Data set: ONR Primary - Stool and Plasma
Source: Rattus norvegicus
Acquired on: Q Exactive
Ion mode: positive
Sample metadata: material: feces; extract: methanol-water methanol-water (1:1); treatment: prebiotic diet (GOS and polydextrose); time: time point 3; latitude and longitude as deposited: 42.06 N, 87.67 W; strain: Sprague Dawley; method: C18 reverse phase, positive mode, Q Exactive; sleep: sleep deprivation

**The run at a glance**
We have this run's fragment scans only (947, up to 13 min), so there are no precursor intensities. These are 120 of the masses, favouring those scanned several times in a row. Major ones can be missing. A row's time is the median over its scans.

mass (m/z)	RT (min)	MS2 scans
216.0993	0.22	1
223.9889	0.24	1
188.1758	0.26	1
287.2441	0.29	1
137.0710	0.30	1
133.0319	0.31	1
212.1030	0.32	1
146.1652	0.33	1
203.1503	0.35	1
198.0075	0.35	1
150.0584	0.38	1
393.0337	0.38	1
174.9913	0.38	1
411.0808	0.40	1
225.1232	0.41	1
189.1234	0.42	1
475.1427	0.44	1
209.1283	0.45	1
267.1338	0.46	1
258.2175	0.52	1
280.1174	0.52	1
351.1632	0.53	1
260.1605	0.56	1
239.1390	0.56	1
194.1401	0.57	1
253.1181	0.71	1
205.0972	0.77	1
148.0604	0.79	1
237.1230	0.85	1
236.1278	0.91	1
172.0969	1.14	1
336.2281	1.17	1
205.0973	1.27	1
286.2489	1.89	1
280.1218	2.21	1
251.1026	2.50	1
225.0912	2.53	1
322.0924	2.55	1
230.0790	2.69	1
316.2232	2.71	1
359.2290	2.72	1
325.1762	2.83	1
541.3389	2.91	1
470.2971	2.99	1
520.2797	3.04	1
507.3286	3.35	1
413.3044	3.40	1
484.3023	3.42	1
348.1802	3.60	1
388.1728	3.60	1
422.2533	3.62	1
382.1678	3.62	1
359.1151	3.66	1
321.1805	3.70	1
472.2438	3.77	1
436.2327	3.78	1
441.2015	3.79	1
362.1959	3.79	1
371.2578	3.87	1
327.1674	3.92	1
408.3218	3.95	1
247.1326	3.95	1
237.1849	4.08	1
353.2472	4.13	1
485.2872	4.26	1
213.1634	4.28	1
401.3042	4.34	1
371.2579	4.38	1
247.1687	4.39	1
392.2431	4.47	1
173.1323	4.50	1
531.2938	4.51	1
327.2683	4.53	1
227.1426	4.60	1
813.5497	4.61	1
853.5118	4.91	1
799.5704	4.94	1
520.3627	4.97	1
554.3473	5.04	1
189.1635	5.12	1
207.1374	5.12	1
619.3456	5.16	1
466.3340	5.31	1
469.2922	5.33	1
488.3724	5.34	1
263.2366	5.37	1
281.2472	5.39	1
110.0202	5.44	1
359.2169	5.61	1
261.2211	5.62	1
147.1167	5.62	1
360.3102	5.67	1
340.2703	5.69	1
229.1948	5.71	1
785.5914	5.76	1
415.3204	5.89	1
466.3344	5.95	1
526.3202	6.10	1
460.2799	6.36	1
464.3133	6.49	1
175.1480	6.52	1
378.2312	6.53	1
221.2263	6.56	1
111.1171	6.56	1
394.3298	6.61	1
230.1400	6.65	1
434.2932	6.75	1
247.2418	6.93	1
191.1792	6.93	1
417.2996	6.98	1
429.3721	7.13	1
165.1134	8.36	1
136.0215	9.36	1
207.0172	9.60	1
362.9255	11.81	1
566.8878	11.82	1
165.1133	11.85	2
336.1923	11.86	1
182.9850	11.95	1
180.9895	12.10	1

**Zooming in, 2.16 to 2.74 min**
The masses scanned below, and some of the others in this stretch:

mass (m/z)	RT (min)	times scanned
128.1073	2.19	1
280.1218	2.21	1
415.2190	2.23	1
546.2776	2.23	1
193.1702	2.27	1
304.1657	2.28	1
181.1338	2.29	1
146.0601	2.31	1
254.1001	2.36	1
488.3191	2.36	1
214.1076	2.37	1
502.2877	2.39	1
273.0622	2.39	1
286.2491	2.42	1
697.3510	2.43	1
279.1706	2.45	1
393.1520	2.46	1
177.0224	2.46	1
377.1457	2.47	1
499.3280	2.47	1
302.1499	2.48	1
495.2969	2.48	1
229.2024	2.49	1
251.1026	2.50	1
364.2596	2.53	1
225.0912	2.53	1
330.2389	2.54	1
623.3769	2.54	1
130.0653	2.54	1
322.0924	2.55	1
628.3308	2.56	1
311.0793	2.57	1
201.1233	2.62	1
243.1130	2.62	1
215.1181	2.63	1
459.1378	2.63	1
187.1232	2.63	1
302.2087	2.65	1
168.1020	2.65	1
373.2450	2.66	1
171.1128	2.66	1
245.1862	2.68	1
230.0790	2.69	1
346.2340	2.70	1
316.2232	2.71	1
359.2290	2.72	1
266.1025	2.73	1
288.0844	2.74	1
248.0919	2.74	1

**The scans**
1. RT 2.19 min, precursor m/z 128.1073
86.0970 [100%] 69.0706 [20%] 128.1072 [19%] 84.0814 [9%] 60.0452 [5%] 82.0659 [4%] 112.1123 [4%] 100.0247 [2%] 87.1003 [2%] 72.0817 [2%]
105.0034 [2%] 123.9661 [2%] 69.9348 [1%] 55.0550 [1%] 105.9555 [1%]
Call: The ion is C7H14NO+.
Possible structures for C7H13NO [M+H]+ (probability): N-pent-4-enylacetamide, C=CCCCNC(C)=O: 30% | N-[(E)-pent-2-en-2-yl]acetamide, CCC=C(C)NC(C)=O: 3% | none of these: 67%
Peak assignments: 60.0452 C2H6NO+ (loss of C5H8) | 69.0706 C5H9+ (loss of C2H5NO) | 84.0814 C5H10N+ (loss of C2H4O) | 86.0970 C5H12N+ (loss of C2H2O) | 128.1072 precursor

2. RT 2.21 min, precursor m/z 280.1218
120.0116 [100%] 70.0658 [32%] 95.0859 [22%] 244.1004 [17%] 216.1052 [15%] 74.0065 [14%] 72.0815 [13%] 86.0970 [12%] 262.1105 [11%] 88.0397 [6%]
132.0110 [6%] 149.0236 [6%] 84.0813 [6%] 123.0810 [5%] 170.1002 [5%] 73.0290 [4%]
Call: Likely formula C11H21NO5S ([M+H]+, ion C11H22NO5S+). Likely class: Carboxylic acids and derivatives.
Possible structures for C11H21NO5S [M+H]+ (probability): CCCCCC(O)C(SCC(N)C(=O)O)C(=O)O (in silico): 15% | none of these: 85%
Peak assignments: 70.0658 C4H8N+ | 72.0815 C4H10N+ | 73.0290 C3H5O2+ | 74.0065 C2H4NS+ | 84.0813 C5H10N+ | 86.0970 C5H12N+ | 88.0397 C3H6NO2+ | 95.0859 C7H11+ | 120.0116 C3H6NO2S+ | 123.0810 C8H11O+ | 132.0110 C4H6NO2S+ | 149.0236 C8H5O3+ | 170.1002 C9H16NS+ | 216.1052 C10H18NO2S+ (loss of CH2O2 + H2O) | 244.1004 C11H18NO3S+ (loss of 2 H2O) | 262.1105 C11H20NO4S+ (loss of H2O)

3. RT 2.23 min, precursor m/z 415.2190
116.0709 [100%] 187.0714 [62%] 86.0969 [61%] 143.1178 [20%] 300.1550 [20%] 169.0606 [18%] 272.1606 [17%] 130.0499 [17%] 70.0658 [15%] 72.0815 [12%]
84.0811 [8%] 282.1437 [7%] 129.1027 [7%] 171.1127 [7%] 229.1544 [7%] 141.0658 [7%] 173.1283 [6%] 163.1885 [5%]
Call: Likely formula C18H30N4O7 ([M+H]+, ion C18H31N4O7+).
Peak assignments: 70.0658 C4H8N+ | 72.0815 C4H10N+ | 84.0811 C5H10N+ | 86.0969 C5H12N+ | 116.0709 C5H10NO2+ | 129.1027 C6H13N2O+ | 130.0499 C5H8NO3+ | 141.0658 C6H9N2O2+ | 143.1178 C7H15N2O+ | 169.0606 C7H9N2O3+ | 171.1127 C8H15N2O2+ | 173.1283 C8H17N2O2+ | 187.0714 C7H11N2O4+ | 229.1544 C11H21N2O3+ | 272.1606 C12H22N3O4+ | 300.1550 C13H22N3O5+

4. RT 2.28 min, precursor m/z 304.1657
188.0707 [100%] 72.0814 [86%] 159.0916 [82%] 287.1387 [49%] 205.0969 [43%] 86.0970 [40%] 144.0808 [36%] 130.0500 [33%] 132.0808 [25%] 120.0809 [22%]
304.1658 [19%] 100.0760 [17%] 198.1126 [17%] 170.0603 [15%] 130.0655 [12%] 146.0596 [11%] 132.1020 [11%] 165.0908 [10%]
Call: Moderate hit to Val-trp, CC(C)C(N)C(=O)NC(Cc1c[nH]c2ccccc12)C(=O)O; C16H21N3O3 as [M+H]+. The formula is firmer than the structure. Compound class: Organic acids and derivatives / Carboxylic acids and derivatives.
Peak assignments: 72.0814 C4H10N+ | 86.0970 C5H12N+ | 120.0809 C8H10N+ | 130.0655 C9H8N+ | 132.0808 C9H10N+ | 144.0808 C10H10N+ | 146.0596 C9H8NO+ | 159.0916 C10H11N2+ | 170.0603 C11H8NO+ | 188.0707 C11H10NO2+ | 205.0969 C11H13N2O2+ (loss of C5H9NO) | 287.1387 C16H19N2O3+ (loss of NH3) | 304.1658 precursor

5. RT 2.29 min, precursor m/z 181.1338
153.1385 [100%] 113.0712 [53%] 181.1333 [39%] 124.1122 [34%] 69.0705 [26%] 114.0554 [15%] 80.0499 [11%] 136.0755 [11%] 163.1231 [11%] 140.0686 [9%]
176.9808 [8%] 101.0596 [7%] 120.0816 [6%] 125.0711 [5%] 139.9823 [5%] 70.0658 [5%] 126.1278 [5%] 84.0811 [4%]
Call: The ion is C10H17N2O+.
Peak assignments: 69.0705 C5H9+ | 70.0658 C4H8N+ | 80.0499 C5H6N+ | 84.0811 C5H10N+ (loss of C5H7NO) | 113.0712 C5H9N2O+ (loss of C5H8) | 120.0816 C8H10N+ (loss of C2H7NO) | 124.1122 C8H14N+ (loss of C2H3NO) | 125.0711 C6H9N2O+ (loss of C4H8) | 126.1278 C8H16N+ (loss of C2HNO) | 136.0755 C8H10NO+ (loss of C2H7N) | 153.1385 C9H17N2+ (loss of CO) | 163.1231 C10H15N2+ (loss of H2O) | 181.1333 precursor

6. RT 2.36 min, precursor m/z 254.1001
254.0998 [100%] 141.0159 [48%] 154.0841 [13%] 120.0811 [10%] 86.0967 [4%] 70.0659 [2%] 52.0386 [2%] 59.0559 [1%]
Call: The ion is C10H17NNaO5+. This ion alone may not settle the call.
Peak assignments: 70.0659 C4H8N+ | 86.0967 C5H12N+ | 120.0811 C8H10N+ | 141.0159 C4H6NaO4+ | 154.0841 C6H13NNaO2+ | 254.0998 precursor

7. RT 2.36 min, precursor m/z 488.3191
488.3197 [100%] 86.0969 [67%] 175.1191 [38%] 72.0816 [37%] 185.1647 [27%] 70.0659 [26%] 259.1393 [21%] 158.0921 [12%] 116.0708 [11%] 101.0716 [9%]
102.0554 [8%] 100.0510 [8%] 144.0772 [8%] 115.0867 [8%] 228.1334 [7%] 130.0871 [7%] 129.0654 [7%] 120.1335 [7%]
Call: Low-mass fragments fit 158.0921 C6H12N3O2+, 130.0871 C6H12NO2+, 129.0654 C5H9N2O2+, 116.0708 C5H10NO2+, 115.0867 C5H11N2O+, 102.0554 C4H8NO2+, 101.0716 C4H9N2O+, 86.0969 C5H12N+, 72.0816 C4H10N+, 70.0659 C4H8N+. Commonly read as 86.0969 (leucine or isoleucine immonium), 70.0659 (proline immonium), though other structures fit.

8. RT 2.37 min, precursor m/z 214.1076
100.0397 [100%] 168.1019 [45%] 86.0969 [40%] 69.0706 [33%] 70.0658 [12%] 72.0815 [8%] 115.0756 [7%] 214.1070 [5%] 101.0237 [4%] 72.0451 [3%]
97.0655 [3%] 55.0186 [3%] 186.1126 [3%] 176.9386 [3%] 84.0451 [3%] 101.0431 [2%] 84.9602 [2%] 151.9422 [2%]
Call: The ion is C10H16NO4+. Likely class: Carboxylic acids and derivatives.
Peak assignments: 69.0706 C5H9+ | 70.0658 C4H8N+ | 72.0815 C4H10N+ | 86.0969 C5H12N+ | 100.0397 C4H6NO2+ | 101.0237 C4H5O3+ | 115.0756 C6H11O2+ (loss of C4H5NO2) | 168.1019 C9H14NO2+ (loss of CH2O2) | 214.1070 precursor

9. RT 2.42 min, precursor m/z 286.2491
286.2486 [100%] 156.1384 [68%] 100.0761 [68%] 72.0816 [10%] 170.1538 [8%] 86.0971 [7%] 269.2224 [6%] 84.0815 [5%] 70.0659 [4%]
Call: Likely formula C15H31N3O2 ([M+H]+, ion C15H32N3O2+).
Possible structures for C15H31N3O2 [M+H]+ (probability): CCCCCC(=O)NCCCCNCCCNC(C)=O (in silico): 9% | CC(=O)NCCCCNCCCNC(=O)C(C)C(C)C (in silico): 4% | CCCCCC(=O)NCCCNCCCCNC(C)=O (in silico): 4% | CC(=O)NCCCNCCCCNC(=O)C(C)C(C)C (in silico): 3% | none of these: 80%
Peak assignments: 70.0659 C4H8N+ | 72.0816 C4H10N+ | 84.0815 C5H10N+ | 86.0971 C5H12N+ | 100.0761 C5H10NO+ | 156.1384 C9H18NO+ | 170.1538 C10H20NO+ | 269.2224 C15H29N2O2+ (loss of NH3) | 286.2486 precursor

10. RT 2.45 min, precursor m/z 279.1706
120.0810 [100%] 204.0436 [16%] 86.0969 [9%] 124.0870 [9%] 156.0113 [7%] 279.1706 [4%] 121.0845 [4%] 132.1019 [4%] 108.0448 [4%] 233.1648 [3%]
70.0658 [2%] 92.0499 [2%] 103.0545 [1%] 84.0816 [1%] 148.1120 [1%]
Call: Likely formula C15H22N2O3 ([M+H]+, ion C15H23N2O3+). Likely class: Carboxylic acids and derivatives.
Possible structures for C15H22N2O3 [M+H]+ (probability): H-Phe-Leu-OH, CC(C)CC(NC(=O)C(N)Cc1ccccc1)C(=O)O: 6% | Phenylalanylisoleucine, CCC(C)C(NC(=O)C(N)Cc1ccccc1)C(=O)O: 4% | none of these: 90%
Peak assignments: 86.0969 C5H12N+ | 120.0810 C8H10N+ | 279.1706 precursor

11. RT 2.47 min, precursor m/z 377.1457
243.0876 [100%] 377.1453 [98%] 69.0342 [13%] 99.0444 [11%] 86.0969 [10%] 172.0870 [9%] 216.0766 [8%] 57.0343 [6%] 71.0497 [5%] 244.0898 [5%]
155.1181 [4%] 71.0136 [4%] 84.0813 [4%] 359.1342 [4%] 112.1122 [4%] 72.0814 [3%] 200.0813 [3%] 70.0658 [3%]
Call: C17H20N4O6, seen as [M+H]+. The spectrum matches Riboflavin, Cc1cc2nc3c(O)nc(=O)nc-3n(CC(O)C(O)C(O)CO)c2cc1C (MSI level 2). Class: Organoheterocyclic compounds > Pteridines and derivatives.
Peak assignments: 57.0343 C3H5O+ | 69.0342 C4H5O+ | 71.0136 C3H3O2+ | 71.0497 C4H7O+ | 99.0444 C5H7O2+ | 172.0870 C10H10N3+ | 200.0813 C11H10N3O+ | 216.0766 C11H10N3O2+ | 359.1342 C17H19N4O5+ (loss of H2O) | 377.1453 precursor

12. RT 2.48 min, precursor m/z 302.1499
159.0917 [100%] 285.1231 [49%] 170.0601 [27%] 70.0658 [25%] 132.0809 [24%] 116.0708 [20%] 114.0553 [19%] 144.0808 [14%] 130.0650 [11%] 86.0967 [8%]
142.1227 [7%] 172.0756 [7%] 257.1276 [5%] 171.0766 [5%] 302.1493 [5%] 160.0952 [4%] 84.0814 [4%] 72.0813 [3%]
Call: Formula C16H19N3O3, ion [M+H]+. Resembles trp-pro (NC(Cc1c[nH]c2ccccc12)C(=O)N1CCCC1C(=O)O) but not peak for peak; possibly an isomer. (Carboxylic acids and derivatives).
Peak assignments: 132.0809 C9H10N+ | 144.0808 C10H10N+ | 159.0917 C10H11N2+ | 170.0601 C11H8NO+ | 257.1276 C15H17N2O2+ (loss of CH3NO) | 285.1231 C16H17N2O3+ (loss of NH3) | 302.1493 precursor

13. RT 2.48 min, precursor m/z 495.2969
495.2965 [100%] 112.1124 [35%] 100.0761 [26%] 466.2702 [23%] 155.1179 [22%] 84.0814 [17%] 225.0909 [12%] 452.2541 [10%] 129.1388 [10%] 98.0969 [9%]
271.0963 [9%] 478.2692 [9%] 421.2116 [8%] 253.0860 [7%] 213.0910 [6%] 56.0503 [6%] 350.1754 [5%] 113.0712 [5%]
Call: Likely formula C28H38N4O4 ([M+H]+, ion C28H39N4O4+). Likely class: Macrolactams.
Possible structures for C28H38N4O4 [M+H]+ (probability): O=C1CC2NCCCNCCCCN(CCCN1)C(=O)CCc1ccc(O)c(c1)Oc1ccc2cc1 (in silico): 18% | none of these: 82%
Peak assignments: 56.0503 C3H6N+ | 84.0814 C5H10N+ | 98.0969 C6H12N+ | 100.0761 C5H10NO+ | 112.1124 C7H14N+ | 113.0712 C5H9N2O+ | 129.1388 C7H17N2+ | 155.1179 C8H15N2O+ | 213.0910 C14H13O2+ | 225.0909 C15H13O2+ | 253.0860 C16H13O3+ | 271.0963 C16H15O4+ | 350.1754 C22H24NO3+ | 421.2116 C25H29N2O4+ (loss of C3H10N2) | 452.2541 C26H34N3O4+ (loss of C2H5N) | 466.2702 C27H36N3O4+ (loss of CH3N) | 478.2692 C28H36N3O4+ (loss of NH3) | 495.2965 precursor

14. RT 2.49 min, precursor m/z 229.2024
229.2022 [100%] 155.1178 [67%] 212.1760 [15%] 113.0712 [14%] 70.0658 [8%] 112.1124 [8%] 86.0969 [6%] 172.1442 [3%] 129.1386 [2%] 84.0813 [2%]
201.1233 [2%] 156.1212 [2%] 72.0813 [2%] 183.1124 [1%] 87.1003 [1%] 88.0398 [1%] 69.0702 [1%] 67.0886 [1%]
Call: Likely formula C11H24N4O ([M+H]+, ion C11H25N4O+).
Possible structures for C11H24N4O [M+H]+ (probability): NCCCNCCCCN1CCCNC1=O (in silico): 15% | N-(3-aminopropyl)-N'-(3-isocyanatopropyl)butane-1,4-diamine, NCCCNCCCCNCCCN=C=O: 3% | none of these: 82%
Peak assignments: 70.0658 C4H8N+ | 86.0969 C5H12N+ | 112.1124 C7H14N+ | 113.0712 C5H9N2O+ | 155.1178 C8H15N2O+ (loss of C3H10N2) | 172.1442 C8H18N3O+ (loss of C3H7N) | 212.1760 C11H22N3O+ (loss of NH3) | 229.2022 precursor

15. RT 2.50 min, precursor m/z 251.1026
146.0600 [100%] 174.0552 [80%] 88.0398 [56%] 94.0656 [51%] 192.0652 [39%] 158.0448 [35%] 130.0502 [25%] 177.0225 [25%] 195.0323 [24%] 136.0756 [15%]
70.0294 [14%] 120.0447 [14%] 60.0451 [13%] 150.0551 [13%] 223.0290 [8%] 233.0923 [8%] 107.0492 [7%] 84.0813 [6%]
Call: [M+H]+ of C12H14N2O4; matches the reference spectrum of CC(=O)NC(CC(=O)c1ccccc1N)C(=O)O.
Peak assignments: 60.0451 C2H6NO+ | 70.0294 C3H4NO+ | 88.0398 C3H6NO2+ | 94.0656 C6H8N+ (piece *c1ccccc1N) | 120.0447 C7H6NO+ (piece *C(=O)c1ccccc1N) | 130.0502 C5H8NO3+ (piece *CC(NC(C)=O)C(=O)O) | 136.0756 C8H10NO+ (piece *CC(=O)c1ccccc1N) | 146.0600 C9H8NO+ | 150.0551 C8H8NO2+ | 158.0448 C6H8NO4+ (piece *C(=O)CC(NC(C)=O)C(=O)O) | 174.0552 C10H8NO2+ (loss of C2H7NO2) | 192.0652 C10H10NO3+ (piece *C(CC(=O)c1ccccc1N)C(=O)O) | 233.0923 C12H13N2O3+ (loss of H2O)

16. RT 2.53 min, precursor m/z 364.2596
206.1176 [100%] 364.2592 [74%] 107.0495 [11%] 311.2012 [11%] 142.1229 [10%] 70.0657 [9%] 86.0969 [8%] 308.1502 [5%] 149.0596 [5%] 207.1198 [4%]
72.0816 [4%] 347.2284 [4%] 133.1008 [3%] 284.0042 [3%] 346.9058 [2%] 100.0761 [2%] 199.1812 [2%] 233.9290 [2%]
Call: Likely formula C20H33N3O3 ([M+H]+, ion C20H34N3O3+).
Possible structures for C20H33N3O3 [M+H]+ (probability): CCCC(=O)NCCCCNCCCNC(=O)CCc1ccc(O)cc1 (in silico): 17% | none of these: 83%
Peak assignments: 70.0657 C4H8N+ | 72.0816 C4H10N+ | 86.0969 C5H12N+ | 107.0495 C7H7O+ | 142.1229 C8H16NO+ | 149.0596 C9H9O2+ | 206.1176 C12H16NO2+ | 364.2592 precursor

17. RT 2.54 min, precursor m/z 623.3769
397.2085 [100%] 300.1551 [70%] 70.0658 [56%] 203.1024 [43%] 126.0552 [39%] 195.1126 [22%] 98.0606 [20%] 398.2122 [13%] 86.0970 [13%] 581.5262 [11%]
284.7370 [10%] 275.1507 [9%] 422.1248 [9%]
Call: Likely formula C30H50N6O8 ([M+H]+, ion C30H51N6O8+). Likely class: Polypeptides.
Peak assignments: 70.0658 C4H8N+ | 86.0970 C5H12N+ | 98.0606 C5H8NO+ | 126.0552 C6H8NO2+ | 195.1126 C10H15N2O2+ | 203.1024 C8H15N2O4+ | 275.1507 C14H19N4O2+ | 300.1551 C13H22N3O5+ | 397.2085 C18H29N4O6+

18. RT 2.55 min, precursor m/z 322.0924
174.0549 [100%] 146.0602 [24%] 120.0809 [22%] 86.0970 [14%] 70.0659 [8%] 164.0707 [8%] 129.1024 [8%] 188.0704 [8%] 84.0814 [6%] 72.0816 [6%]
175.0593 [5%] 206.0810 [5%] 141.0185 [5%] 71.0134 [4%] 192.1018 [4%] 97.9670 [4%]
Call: Precursor ion composition C15H16NO7+; no structure assigned.
Peak assignments: 70.0659 C4H8N+ | 71.0134 C3H3O2+ | 72.0816 C4H10N+ | 84.0814 C5H10N+ | 120.0809 C8H10N+ | 141.0185 C6H5O4+ | 146.0602 C9H8NO+ | 164.0707 C9H10NO2+ | 174.0549 C10H8NO2+ | 188.0704 C11H10NO2+ | 192.1018 C11H14NO2+ | 206.0810 C11H12NO3+

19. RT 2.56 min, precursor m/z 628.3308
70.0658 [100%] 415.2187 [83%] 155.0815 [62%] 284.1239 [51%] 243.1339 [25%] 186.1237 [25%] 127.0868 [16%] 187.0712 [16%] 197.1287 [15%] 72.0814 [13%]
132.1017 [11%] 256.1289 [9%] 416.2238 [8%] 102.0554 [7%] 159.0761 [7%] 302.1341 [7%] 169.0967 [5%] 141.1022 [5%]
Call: Likely formula C27H45N7O10 ([M+H]+, ion C27H46N7O10+). Likely class: Carboxylic acids and derivatives.
Peak assignments: 70.0658 C4H8N+ | 72.0814 C4H10N+ | 102.0554 C4H8NO2+ | 127.0868 C6H11N2O+ | 132.1017 C6H14NO2+ | 141.1022 C7H13N2O+ | 155.0815 C7H11N2O2+ | 159.0761 C6H11N2O3+ | 169.0967 C8H13N2O2+ | 186.1237 C8H16N3O2+ | 187.0712 C7H11N2O4+ | 197.1287 C10H17N2O2+ | 243.1339 C11H19N2O4+ | 256.1289 C11H18N3O4+ | 284.1239 C12H18N3O5+ | 302.1341 C12H20N3O6+ | 415.2187 C18H31N4O7+

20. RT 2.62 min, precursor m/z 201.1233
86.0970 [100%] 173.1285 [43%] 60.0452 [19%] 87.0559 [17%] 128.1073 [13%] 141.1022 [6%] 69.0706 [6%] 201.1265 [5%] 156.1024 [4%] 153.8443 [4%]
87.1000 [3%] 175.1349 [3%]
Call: Likely formula C9H16N2O3 ([M+H]+, ion C9H17N2O3+). Likely class: Carboxylic acids and derivatives.
Possible structures for C9H16N2O3 [M+H]+ (probability): Cyclo-(Ile-Ser), CCC(C)C1NC(=O)C(CO)NC1=O: 29% | CC(C)CC1N=C(O)C(CO)N=C1O: 19% | none of these: 52%
Peak assignments: 60.0452 C2H6NO+ | 69.0706 C5H9+ | 86.0970 C5H12N+ | 87.0559 C3H7N2O+ | 128.1073 C7H14NO+ (loss of C2H3NO2) | 141.1022 C7H13N2O+ (loss of C2H4O2) | 173.1285 C8H17N2O2+ (loss of CO)

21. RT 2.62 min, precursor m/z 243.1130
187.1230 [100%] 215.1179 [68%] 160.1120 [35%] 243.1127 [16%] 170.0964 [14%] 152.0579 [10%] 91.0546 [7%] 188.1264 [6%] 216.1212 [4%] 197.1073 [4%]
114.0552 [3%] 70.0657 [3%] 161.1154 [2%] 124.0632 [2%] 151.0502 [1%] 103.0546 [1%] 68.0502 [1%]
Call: The ion is C14H15N2O2+.
Peak assignments: 91.0546 C7H7+ | 160.1120 C11H14N+ (loss of C3HNO2) | 170.0964 C12H12N+ (loss of C2H3NO2) | 187.1230 C12H15N2+ (loss of C2O2) | 215.1179 C13H15N2O+ (loss of CO) | 243.1127 precursor

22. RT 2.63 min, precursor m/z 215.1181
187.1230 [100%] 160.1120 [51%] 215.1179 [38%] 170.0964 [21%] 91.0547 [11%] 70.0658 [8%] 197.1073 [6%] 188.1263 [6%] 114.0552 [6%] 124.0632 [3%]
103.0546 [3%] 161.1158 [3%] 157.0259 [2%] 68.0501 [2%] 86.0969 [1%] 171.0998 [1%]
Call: The ion is C13H15N2O+.
Peak assignments: 70.0658 C4H8N+ | 91.0547 C7H7+ | 160.1120 C11H14N+ (loss of C2HNO) | 170.0964 C12H12N+ (loss of CH3NO) | 187.1230 C12H15N2+ (loss of CO) | 197.1073 C13H13N2+ (loss of H2O) | 215.1179 precursor

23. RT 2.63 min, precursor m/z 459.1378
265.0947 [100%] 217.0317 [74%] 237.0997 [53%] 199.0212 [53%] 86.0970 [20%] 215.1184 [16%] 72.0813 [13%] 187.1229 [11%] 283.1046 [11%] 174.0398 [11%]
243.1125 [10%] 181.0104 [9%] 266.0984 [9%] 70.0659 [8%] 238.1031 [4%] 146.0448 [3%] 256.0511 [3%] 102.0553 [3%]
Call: Low-mass fragments fit 86.0970 C5H12N+, 72.0813 C4H10N+, 70.0659 C4H8N+. Commonly read as 86.0970 (leucine or isoleucine immonium), though other structures fit.

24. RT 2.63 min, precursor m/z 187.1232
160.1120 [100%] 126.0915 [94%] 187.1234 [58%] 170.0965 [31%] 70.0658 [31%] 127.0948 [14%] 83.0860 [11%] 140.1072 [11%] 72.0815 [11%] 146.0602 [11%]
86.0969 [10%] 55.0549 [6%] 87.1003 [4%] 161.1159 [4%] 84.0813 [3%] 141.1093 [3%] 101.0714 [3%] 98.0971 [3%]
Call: The ion is C12H15N2+. May be an in-source fragment.
Peak assignments: 55.0549 C4H7+ | 70.0658 C4H8N+ | 72.0815 C4H10N+ | 83.0860 C6H11+ | 160.1120 C11H14N+ (loss of HCN) | 170.0965 C12H12N+ (loss of NH3) | 187.1234 precursor

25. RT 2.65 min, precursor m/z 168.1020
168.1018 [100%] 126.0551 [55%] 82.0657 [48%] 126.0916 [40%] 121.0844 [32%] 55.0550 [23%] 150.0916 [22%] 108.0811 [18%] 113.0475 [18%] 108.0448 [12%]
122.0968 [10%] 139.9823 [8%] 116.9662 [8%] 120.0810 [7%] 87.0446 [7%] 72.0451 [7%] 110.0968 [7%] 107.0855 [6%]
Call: The ion is C9H14NO2+.
Peak assignments: 55.0550 C4H7+ | 72.0451 C3H6NO+ (loss of C6H8O) | 82.0657 C5H8N+ (loss of C4H6O2) | 87.0446 C4H7O2+ (loss of C5H7N) | 107.0855 C8H11+ (loss of CH3NO2) | 108.0448 C6H6NO+ (loss of C3H8O) | 108.0811 C7H10N+ (loss of C2H4O2) | 110.0968 C7H12N+ (loss of C2H2O2) | 120.0810 C8H10N+ (loss of CH4O2) | 122.0968 C8H12N+ (loss of CH2O2) | 126.0551 C6H8NO2+ (loss of C3H6) | 126.0916 C7H12NO+ (loss of C2H2O) | 150.0916 C9H12NO+ (loss of H2O) | 168.1018 precursor

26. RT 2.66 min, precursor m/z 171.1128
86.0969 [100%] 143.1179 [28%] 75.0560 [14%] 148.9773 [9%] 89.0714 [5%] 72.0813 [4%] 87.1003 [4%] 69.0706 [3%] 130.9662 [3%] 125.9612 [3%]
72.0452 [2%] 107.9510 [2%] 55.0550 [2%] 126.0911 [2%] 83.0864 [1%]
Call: The ion is C8H15N2O2+. Likely class: Carboxylic acids and derivatives.
Peak assignments: 75.0560 C2H7N2O+ (loss of C6H8O) | 86.0969 C5H12N+ (loss of C3H3NO2) | 89.0714 C3H9N2O+ (loss of C5H6O) | 143.1179 C7H15N2O+ (loss of CO)

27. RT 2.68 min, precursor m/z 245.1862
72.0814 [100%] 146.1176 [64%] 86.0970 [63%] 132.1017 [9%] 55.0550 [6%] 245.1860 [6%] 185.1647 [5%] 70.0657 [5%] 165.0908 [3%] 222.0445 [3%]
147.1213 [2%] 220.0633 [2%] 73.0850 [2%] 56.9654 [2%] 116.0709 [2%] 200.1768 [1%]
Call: Likely formula C12H24N2O3 ([M+H]+, ion C12H25N2O3+). Likely class: Carboxylic acids and derivatives.
Peak assignments: 55.0550 C4H7+ | 70.0657 C4H8N+ | 72.0814 C4H10N+ | 86.0970 C5H12N+ | 132.1017 C6H14NO2+ | 146.1176 C7H16NO2+ (loss of C5H9NO) | 185.1647 C10H21N2O+ (loss of C2H4O2) | 245.1860 precursor

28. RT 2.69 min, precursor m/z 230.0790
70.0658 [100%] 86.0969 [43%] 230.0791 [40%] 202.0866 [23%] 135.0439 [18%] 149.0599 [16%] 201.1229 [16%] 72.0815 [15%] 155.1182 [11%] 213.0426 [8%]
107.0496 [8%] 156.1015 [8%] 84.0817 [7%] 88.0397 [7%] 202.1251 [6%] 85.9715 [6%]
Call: The ion is C11H13NNaO3+. This ion alone may not settle the call.
Peak assignments: 70.0658 C4H8N+ | 72.0815 C4H10N+ | 84.0817 C5H10N+ | 88.0397 C3H6NO2+ | 107.0496 C7H7O+ | 135.0439 C8H7O2+ (loss of C3H6NNaO) | 149.0599 C9H9O2+ (loss of C2H4NNaO) | 230.0791 precursor

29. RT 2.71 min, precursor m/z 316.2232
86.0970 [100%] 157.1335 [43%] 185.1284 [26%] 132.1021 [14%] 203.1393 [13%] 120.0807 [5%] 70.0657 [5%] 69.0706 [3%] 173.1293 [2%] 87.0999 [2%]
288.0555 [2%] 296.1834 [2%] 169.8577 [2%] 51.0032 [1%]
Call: Likely formula C15H29N3O4 ([M+H]+, ion C15H30N3O4+).
Possible structures for C15H29N3O4 [M+H]+ (probability): Ala-Ile-Ile, CCC(C)C(NC(=O)C(NC(=O)C(C)N)C(C)CC)C(=O)O: 8% | Ala-Ile-Leu, CCC(C)C(NC(=O)C(C)N)C(=O)NC(CC(C)C)C(=O)O: 6% | Ala-Leu-Ile, CCC(C)C(NC(=O)C(CC(C)C)NC(=O)C(C)N)C(=O)O: 5% | Ala-Leu-Leu, CC(C)CC(NC(=O)C(CC(C)C)NC(=O)C(C)N)C(=O)O: 3% | none of these: 78%
Peak assignments: 70.0657 C4H8N+ | 86.0970 C5H12N+ | 120.0807 C8H10N+ | 132.1021 C6H14NO2+ | 157.1335 C8H17N2O+ | 185.1284 C9H17N2O2+ | 203.1393 C9H19N2O3+

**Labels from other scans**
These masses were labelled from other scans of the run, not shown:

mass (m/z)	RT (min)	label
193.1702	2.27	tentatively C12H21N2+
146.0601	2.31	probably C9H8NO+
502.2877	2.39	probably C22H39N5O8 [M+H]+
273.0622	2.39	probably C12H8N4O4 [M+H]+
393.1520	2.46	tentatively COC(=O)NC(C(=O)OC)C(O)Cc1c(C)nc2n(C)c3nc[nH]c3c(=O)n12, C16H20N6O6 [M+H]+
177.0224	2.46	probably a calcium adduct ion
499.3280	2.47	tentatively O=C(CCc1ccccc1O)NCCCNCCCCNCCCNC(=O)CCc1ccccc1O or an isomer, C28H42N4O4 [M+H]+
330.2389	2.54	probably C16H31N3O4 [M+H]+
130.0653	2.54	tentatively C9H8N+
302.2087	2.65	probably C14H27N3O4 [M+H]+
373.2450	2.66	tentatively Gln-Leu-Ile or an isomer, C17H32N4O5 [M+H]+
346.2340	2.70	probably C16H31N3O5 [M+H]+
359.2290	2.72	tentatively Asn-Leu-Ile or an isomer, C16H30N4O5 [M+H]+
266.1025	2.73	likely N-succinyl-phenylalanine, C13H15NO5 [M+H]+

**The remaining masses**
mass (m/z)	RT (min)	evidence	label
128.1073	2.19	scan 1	C7H14NO+
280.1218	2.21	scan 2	probably C11H21NO5S [M+H]+
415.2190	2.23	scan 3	probably C18H30N4O7 [M+H]+
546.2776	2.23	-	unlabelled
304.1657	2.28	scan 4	tentatively Val-trp or an isomer, C16H21N3O3 [M+H]+
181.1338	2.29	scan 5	C10H17N2O+
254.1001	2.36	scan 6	probably C10H17NNaO5+
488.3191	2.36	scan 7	unlabelled
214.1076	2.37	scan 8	C10H16NO4+
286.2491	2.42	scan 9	probably C15H31N3O2 [M+H]+
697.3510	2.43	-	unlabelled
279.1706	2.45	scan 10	probably C15H22N2O3 [M+H]+
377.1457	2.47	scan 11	putatively Riboflavin, C17H20N4O6 [M+H]+
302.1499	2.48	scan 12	tentatively trp-pro or an isomer, C16H19N3O3 [M+H]+
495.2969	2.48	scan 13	probably C28H38N4O4 [M+H]+
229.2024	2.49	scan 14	probably C11H24N4O [M+H]+
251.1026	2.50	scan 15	putatively CC(=O)NC(CC(=O)c1ccccc1N)C(=O)O, C12H14N2O4 [M+H]+
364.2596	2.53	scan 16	probably C20H33N3O3 [M+H]+
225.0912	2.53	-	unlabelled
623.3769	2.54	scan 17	probably C30H50N6O8 [M+H]+
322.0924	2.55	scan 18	C15H16NO7+
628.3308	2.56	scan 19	probably C27H45N7O10 [M+H]+
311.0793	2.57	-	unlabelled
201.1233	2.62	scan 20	probably C9H16N2O3 [M+H]+
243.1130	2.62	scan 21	C14H15N2O2+
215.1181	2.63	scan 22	C13H15N2O+
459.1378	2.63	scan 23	unlabelled
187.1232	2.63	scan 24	probably C12H15N2+
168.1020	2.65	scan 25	C9H14NO2+
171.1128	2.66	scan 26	C8H15N2O2+
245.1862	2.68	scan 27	probably C12H24N2O3 [M+H]+
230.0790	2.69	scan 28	probably C11H13NNaO3+
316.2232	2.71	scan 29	probably C15H29N3O4 [M+H]+
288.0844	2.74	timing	probably [M+Na]+ of the molecule that gives 266.1025 (likely N-succinyl-phenylalanine)
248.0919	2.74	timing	probably [M+H-H2O]+ of the molecule that gives 266.1025 (likely N-succinyl-phenylalanine)

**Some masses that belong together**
- At 2.73 min, 3 masses probably come from one molecule, likely N-succinyl-phenylalanine (C13H15NO5): 266.1025 [M+H]+, 288.0844 [M+Na]+ and 248.0919 [M+H-H2O]+.